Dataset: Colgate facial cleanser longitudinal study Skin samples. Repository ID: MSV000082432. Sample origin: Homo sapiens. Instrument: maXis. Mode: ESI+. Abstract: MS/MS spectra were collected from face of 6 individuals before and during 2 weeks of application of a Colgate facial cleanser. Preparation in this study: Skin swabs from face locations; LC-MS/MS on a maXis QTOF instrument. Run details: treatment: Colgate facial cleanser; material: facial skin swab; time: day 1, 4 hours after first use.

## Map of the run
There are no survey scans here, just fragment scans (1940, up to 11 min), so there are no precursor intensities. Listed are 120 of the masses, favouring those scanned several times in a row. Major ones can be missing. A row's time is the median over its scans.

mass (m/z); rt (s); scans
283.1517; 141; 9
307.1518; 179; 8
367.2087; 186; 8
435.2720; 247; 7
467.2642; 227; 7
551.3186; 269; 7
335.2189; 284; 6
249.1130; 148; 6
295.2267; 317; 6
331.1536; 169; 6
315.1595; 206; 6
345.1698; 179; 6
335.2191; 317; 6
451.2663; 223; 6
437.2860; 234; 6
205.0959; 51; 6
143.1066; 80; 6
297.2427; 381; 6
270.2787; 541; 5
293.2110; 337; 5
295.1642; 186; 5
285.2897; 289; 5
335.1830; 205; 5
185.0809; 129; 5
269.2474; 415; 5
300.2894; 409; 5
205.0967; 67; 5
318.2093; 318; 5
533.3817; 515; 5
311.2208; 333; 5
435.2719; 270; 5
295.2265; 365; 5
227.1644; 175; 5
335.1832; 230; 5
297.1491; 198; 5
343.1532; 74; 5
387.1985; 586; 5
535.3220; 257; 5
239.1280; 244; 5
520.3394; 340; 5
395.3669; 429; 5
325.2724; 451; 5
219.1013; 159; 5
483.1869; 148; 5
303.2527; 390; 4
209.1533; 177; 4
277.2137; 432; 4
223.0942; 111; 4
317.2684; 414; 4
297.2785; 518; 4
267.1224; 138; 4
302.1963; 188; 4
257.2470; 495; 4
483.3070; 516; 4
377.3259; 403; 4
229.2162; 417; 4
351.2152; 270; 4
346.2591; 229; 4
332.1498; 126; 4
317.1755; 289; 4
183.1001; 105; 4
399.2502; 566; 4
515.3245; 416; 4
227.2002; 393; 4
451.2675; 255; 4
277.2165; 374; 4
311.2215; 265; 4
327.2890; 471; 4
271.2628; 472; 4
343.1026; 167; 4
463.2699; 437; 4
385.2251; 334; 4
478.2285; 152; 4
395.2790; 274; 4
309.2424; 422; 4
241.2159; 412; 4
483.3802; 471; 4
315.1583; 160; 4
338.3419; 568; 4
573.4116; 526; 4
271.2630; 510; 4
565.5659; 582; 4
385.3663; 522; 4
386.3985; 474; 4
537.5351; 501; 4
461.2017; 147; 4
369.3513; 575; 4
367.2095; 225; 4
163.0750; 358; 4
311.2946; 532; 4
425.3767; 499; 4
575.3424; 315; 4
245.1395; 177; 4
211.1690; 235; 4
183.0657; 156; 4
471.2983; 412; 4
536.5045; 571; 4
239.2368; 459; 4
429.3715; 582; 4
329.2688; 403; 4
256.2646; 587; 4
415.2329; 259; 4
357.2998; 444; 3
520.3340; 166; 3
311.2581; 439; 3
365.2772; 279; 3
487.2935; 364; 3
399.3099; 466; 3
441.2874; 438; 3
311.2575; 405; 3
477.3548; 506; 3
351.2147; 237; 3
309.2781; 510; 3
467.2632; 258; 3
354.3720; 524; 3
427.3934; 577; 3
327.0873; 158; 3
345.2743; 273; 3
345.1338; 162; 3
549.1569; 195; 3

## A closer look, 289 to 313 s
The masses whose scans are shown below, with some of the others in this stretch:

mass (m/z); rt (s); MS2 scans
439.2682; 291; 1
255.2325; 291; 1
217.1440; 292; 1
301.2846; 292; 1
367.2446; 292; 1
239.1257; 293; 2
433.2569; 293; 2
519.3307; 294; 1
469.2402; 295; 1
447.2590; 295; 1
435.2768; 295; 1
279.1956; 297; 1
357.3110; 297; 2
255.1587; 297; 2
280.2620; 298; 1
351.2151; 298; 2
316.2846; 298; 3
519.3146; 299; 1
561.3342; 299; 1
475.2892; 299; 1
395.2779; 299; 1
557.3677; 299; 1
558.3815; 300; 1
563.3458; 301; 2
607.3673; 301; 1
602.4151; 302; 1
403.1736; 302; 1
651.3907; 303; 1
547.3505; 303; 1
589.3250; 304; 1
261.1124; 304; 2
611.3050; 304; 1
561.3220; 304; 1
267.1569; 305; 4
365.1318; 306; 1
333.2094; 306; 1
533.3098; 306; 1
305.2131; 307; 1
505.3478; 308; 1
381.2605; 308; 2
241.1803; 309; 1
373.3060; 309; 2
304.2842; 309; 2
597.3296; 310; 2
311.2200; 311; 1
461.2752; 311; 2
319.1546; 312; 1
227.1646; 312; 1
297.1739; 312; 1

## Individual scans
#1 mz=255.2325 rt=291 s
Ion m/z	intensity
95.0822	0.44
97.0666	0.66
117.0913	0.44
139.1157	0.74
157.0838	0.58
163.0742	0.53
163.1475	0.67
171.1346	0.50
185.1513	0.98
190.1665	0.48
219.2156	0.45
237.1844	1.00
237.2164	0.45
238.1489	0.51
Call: Tentative composition C16H31O2+. Some main peaks are unassigned, so the spectrum may be mixed.

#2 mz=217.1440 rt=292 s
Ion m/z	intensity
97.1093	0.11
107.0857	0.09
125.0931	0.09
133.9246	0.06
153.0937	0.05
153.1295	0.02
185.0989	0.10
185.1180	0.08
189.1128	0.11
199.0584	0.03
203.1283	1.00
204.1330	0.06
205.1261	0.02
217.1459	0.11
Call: Tentatively 10-Methoxy-10-oxodecanoic acid, COC(=O)CCCCCCCCC(=O)O or a related isomer (C11H20O4, [M+H]+). This scan alone may not settle the call.

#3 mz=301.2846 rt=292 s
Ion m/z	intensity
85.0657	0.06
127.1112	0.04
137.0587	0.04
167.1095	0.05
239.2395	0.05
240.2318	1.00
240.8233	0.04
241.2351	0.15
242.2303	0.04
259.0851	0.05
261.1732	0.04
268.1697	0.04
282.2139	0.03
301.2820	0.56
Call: Ion C17H37N2O2+, likely [M+H]+ of C17H36N2O2; structure open. This scan alone may not settle the call.
Candidates for C17H36N2O2 [M+H]+, with the chance of each: 0.45 lauramidopropyl dimethylamine oxide, CCCCCCCCCCCC(=O)NCCC[N+](C)(C)[O-] | 0.55 something else

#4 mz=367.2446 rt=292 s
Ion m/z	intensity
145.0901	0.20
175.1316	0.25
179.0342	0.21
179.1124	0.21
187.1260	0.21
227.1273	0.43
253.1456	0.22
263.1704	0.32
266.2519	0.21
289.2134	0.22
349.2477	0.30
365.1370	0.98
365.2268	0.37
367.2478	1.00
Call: Tentative composition C21H35O5+. This scan alone may not settle the call. Some main peaks are unassigned, so the spectrum may be mixed.

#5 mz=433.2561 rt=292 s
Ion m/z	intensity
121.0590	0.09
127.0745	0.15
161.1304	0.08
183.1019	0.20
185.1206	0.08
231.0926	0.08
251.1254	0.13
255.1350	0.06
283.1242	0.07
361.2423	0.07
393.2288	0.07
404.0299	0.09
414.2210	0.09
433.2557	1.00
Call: Tentative composition C23H38NaO6+. Another ion of the same compound would help confirm this.

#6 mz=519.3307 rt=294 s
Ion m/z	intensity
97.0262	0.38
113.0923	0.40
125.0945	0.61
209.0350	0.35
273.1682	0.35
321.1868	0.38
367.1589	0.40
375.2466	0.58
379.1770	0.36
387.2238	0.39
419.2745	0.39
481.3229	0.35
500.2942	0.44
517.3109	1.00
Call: Tentative composition C28H48NaO7+. This scan alone may not settle the call.

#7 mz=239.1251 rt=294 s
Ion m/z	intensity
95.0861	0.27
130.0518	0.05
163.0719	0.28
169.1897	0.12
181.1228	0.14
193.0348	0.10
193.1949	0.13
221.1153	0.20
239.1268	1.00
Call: Elutes with scan 2, and together they fit one molecule, C11H20O4, as [M+H]+ there and [M+Na]+ here. That would make the ion C11H20NaO4+.

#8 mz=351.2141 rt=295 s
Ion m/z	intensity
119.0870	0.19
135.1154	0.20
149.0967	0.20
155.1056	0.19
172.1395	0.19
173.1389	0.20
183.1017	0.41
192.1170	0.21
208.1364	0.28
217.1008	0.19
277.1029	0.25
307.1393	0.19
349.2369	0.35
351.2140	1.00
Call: Ion formula C20H31O5+; adduct and structure open. This scan alone may not settle the call. Some main peaks are unassigned, so the spectrum may be mixed.

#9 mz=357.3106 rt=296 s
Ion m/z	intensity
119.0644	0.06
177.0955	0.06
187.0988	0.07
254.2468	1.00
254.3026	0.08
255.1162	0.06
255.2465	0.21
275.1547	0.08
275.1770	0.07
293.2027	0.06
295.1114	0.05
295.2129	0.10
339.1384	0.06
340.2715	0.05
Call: Tentative composition C20H41N2O3+.

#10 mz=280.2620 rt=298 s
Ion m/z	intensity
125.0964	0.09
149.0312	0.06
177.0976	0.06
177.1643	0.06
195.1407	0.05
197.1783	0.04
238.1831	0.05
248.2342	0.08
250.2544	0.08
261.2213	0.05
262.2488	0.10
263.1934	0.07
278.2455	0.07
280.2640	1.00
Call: Tentative composition C18H34NO+. This scan alone may not settle the call.

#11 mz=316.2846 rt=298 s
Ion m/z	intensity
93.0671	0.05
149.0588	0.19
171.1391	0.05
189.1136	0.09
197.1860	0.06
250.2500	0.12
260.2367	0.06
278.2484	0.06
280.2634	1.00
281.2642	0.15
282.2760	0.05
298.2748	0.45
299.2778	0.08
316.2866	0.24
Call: Assigned product ions: 298.2748 C18H36NO2+, 280.2634 C18H34NO+. Ion C18H38NO3+, likely [M+H]+ of C18H37NO3; structure open.

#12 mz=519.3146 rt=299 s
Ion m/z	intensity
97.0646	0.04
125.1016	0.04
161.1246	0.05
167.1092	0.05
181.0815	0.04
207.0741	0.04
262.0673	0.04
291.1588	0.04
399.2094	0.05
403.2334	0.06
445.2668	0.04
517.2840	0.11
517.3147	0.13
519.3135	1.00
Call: Tentative composition C24H48NaO10+. Another ion of the same compound would help confirm this.

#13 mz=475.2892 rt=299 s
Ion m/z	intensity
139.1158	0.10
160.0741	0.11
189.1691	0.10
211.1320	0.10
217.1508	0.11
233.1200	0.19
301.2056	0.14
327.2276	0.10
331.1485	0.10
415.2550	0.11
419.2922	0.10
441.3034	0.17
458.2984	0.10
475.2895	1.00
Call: Ion formula C22H44NaO9+; adduct and structure open. Another ion of the same compound would help confirm this.

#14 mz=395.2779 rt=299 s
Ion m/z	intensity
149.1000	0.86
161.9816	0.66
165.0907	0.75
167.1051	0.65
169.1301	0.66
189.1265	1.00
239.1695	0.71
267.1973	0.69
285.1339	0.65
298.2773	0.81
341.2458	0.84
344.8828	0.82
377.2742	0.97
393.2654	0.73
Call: Tentative composition C23H39O5+. This scan alone may not settle the call. Some main peaks are unassigned, so the spectrum may be mixed.

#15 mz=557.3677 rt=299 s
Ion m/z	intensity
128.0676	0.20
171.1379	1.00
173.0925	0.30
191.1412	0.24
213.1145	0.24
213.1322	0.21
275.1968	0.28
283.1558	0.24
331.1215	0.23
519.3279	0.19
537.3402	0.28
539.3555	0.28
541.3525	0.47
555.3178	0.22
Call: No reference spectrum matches. No formula scored well. Precursor loses H2O to 539.3555.

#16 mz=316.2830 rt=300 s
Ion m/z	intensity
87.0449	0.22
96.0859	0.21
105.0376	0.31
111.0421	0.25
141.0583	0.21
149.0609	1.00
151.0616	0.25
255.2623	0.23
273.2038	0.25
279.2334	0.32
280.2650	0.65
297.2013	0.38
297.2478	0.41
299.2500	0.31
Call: Ion formula C18H38NO3+; adduct and structure open. This scan alone may not settle the call. Some main peaks are unassigned, so the spectrum may be mixed.

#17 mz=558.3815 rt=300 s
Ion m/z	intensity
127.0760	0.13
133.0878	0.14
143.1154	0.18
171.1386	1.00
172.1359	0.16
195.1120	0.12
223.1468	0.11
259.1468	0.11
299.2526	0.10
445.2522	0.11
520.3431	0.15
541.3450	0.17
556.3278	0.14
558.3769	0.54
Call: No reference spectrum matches. No formula scored well. By mass alone: 171.1386 C10H19O2+, 127.0760 C7H11O2+.

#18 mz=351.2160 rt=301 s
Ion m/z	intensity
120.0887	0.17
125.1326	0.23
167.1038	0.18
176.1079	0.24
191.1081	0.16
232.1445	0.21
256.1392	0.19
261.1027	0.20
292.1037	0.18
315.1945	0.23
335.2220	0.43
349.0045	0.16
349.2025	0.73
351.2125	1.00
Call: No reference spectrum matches. No formula scored well. Precursor loses 2 H2O to 315.1945. By mass alone: 125.1326 C9H17+.

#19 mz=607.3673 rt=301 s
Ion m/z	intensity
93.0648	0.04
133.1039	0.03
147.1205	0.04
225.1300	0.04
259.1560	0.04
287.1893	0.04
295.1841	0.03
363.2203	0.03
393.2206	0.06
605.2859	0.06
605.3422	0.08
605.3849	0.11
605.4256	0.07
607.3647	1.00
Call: Tentative composition C28H56NaO12+. Another ion of the same compound would help confirm this.

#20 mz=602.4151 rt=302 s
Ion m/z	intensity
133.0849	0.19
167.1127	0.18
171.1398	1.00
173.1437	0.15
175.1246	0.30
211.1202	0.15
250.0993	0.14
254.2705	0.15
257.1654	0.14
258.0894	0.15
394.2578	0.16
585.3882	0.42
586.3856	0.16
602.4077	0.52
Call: Tentative composition C28H60NO12+. This scan alone may not settle the call.

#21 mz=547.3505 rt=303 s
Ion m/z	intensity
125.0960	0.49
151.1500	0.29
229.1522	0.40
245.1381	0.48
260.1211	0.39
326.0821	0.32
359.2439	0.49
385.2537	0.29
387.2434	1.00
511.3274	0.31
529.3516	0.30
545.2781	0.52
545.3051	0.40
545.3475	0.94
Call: Tentative composition C28H51O10+. This scan alone may not settle the call.

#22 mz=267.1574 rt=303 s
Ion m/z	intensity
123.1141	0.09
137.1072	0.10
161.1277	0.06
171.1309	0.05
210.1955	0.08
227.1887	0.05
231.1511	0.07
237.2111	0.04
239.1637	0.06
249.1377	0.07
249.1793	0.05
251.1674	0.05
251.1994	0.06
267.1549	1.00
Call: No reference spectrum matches. No formula scored well. Precursor loses CO to 239.1637. By mass alone: 137.1072 C8H13N2+.

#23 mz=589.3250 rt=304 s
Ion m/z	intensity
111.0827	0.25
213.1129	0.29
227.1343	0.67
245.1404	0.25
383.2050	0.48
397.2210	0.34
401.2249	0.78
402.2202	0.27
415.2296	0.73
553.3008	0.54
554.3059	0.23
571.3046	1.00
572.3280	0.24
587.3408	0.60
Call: Tentative composition C29H49O12+. This scan alone may not settle the call. Some main peaks are unassigned, so the spectrum may be mixed.

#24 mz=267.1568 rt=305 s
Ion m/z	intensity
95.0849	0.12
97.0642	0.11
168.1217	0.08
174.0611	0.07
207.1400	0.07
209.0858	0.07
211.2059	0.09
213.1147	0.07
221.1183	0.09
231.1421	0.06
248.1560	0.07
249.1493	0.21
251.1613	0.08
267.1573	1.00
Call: Tentative composition C15H23O4+. This scan alone may not settle the call.

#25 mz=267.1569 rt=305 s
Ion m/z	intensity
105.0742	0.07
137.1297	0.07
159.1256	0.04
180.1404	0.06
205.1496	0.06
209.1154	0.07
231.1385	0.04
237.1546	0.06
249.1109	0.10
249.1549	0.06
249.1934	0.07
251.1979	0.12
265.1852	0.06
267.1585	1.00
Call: Tentative composition C15H23O4+. This scan alone may not settle the call.

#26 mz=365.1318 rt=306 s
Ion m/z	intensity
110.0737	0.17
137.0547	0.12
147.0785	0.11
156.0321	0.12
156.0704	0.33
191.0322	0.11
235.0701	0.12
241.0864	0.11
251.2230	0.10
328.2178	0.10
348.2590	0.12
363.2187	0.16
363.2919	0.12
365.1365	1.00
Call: Tentative composition C20H22NaO5+. Another ion of the same compound would help confirm this.

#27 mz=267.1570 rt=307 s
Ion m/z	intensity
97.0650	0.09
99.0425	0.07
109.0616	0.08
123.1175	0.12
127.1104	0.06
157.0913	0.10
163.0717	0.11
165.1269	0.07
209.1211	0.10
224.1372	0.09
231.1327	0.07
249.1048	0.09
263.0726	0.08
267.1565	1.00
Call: Tentative composition C15H23O4+. This scan alone may not settle the call.

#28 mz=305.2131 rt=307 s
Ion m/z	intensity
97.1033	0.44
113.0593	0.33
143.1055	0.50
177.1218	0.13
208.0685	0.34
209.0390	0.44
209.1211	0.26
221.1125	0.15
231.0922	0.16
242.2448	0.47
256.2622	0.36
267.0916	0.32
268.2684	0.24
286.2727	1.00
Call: Tentative composition C19H29O3+. This scan alone may not settle the call.

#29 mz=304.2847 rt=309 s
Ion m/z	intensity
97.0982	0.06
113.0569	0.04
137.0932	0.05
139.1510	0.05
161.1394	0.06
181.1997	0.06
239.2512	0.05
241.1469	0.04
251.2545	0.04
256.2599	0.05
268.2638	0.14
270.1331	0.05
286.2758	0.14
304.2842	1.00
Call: Assigned product ions: 286.2758 C17H36NO2+, 268.2638 C17H34NO+. Tentative composition C17H38NO3+.

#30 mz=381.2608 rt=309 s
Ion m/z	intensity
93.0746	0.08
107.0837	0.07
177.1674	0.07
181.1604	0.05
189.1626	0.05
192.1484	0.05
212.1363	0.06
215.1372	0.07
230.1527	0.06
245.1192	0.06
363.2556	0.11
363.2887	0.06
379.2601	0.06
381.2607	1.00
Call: Tentative composition C22H37O5+. This scan alone may not settle the call.

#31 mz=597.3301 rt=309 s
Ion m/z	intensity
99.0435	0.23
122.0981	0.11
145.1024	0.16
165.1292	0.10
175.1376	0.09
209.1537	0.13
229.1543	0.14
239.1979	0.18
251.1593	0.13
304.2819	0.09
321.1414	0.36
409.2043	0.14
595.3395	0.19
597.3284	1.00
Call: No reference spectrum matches. No formula scored well.

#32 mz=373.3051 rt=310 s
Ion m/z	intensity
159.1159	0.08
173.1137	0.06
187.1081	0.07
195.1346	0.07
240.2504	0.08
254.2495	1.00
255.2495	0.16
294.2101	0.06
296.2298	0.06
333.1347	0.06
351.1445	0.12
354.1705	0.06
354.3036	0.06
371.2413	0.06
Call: Fragments: 254.2495 C16H32NO+, 187.1081 C8H15N2O3+, 159.1159 C12H15+. Ion C20H41N2O4+, likely [M+H]+ of C20H40N2O4; structure open. Likely class: Carboxylic acids and derivatives.
Candidates for C20H40N2O4 [M+H]+, with the chance of each: 0.38 CCCCCCCCCCCCCC(=O)NCCN(CCO)CC(=O)O | 0.03 CCCCCCCCCCCC(=O)N(CC)CCN(CCO)CC(=O)O | 0.59 something else

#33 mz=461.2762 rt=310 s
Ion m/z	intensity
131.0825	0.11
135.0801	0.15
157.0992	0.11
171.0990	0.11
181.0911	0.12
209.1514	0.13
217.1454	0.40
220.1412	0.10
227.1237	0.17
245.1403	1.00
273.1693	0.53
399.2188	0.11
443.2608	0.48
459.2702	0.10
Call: Tentative composition C23H41O9+. This scan alone may not settle the call.

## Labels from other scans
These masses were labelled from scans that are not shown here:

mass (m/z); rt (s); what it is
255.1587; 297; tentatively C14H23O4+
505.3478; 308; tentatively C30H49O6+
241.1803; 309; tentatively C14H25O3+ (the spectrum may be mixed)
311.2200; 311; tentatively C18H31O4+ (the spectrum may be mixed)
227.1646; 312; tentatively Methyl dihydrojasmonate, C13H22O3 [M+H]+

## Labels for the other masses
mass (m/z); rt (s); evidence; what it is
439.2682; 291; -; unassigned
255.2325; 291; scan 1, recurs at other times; tentatively C16H31O2+ (the spectrum may be mixed) (perhaps background, or a peak's tail)
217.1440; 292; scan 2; tentatively 10-Methoxy-10-oxodecanoic acid or an isomer, C11H20O4 [M+H]+, usually a lab contaminant
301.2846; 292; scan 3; probably C17H36N2O2 [M+H]+
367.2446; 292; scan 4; tentatively C21H35O5+ (the spectrum may be mixed)
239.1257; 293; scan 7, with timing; probably [M+Na]+ of the molecule that gives 217.1440 (tentatively 10-Methoxy-10-oxodecanoic acid or an isomer), usually a lab contaminant
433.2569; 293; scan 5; tentatively C23H38NaO6+
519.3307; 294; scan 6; tentatively C28H48NaO7+
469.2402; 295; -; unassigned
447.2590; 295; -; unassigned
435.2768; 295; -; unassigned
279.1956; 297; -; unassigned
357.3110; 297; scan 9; tentatively C20H41N2O3+
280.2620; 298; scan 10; tentatively C18H34NO+
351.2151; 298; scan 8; probably C20H31O5+ (the spectrum may be mixed)
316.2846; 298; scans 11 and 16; probably C18H37NO3 [M+H]+
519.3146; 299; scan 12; tentatively C24H48NaO10+
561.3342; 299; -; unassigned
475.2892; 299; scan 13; probably C22H44NaO9+
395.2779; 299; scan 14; tentatively C23H39O5+ (the spectrum may be mixed)
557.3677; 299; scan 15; unassigned
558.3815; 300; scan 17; unassigned
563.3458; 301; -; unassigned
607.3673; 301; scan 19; tentatively C28H56NaO12+
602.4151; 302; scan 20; tentatively C28H60NO12+
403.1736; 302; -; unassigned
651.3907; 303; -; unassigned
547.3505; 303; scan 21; tentatively C28H51O10+
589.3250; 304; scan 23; tentatively C29H49O12+ (the spectrum may be mixed)
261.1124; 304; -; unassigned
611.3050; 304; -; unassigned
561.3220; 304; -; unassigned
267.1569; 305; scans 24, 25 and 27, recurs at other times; tentatively C15H23O4+ (perhaps background, or a peak's tail)
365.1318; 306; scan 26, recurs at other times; tentatively C20H22NaO5+ (perhaps background, or a peak's tail)
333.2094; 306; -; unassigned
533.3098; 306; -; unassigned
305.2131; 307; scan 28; tentatively C19H29O3+
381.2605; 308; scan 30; tentatively C22H37O5+
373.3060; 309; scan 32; probably C20H40N2O4 [M+H]+
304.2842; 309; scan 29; tentatively C17H38NO3+
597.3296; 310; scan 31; unassigned
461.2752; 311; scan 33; tentatively C23H41O9+
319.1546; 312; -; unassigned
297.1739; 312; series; likely a PEG-type polymer or detergent, in a series 44.026 Da apart in neutral mass

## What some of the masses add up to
- At 292 s, 2 masses probably come from one molecule, tentatively 10-Methoxy-10-oxodecanoic acid or an isomer (C11H20O4), usually a lab contaminant: 217.1440 [M+H]+ and 239.1257 [M+Na]+.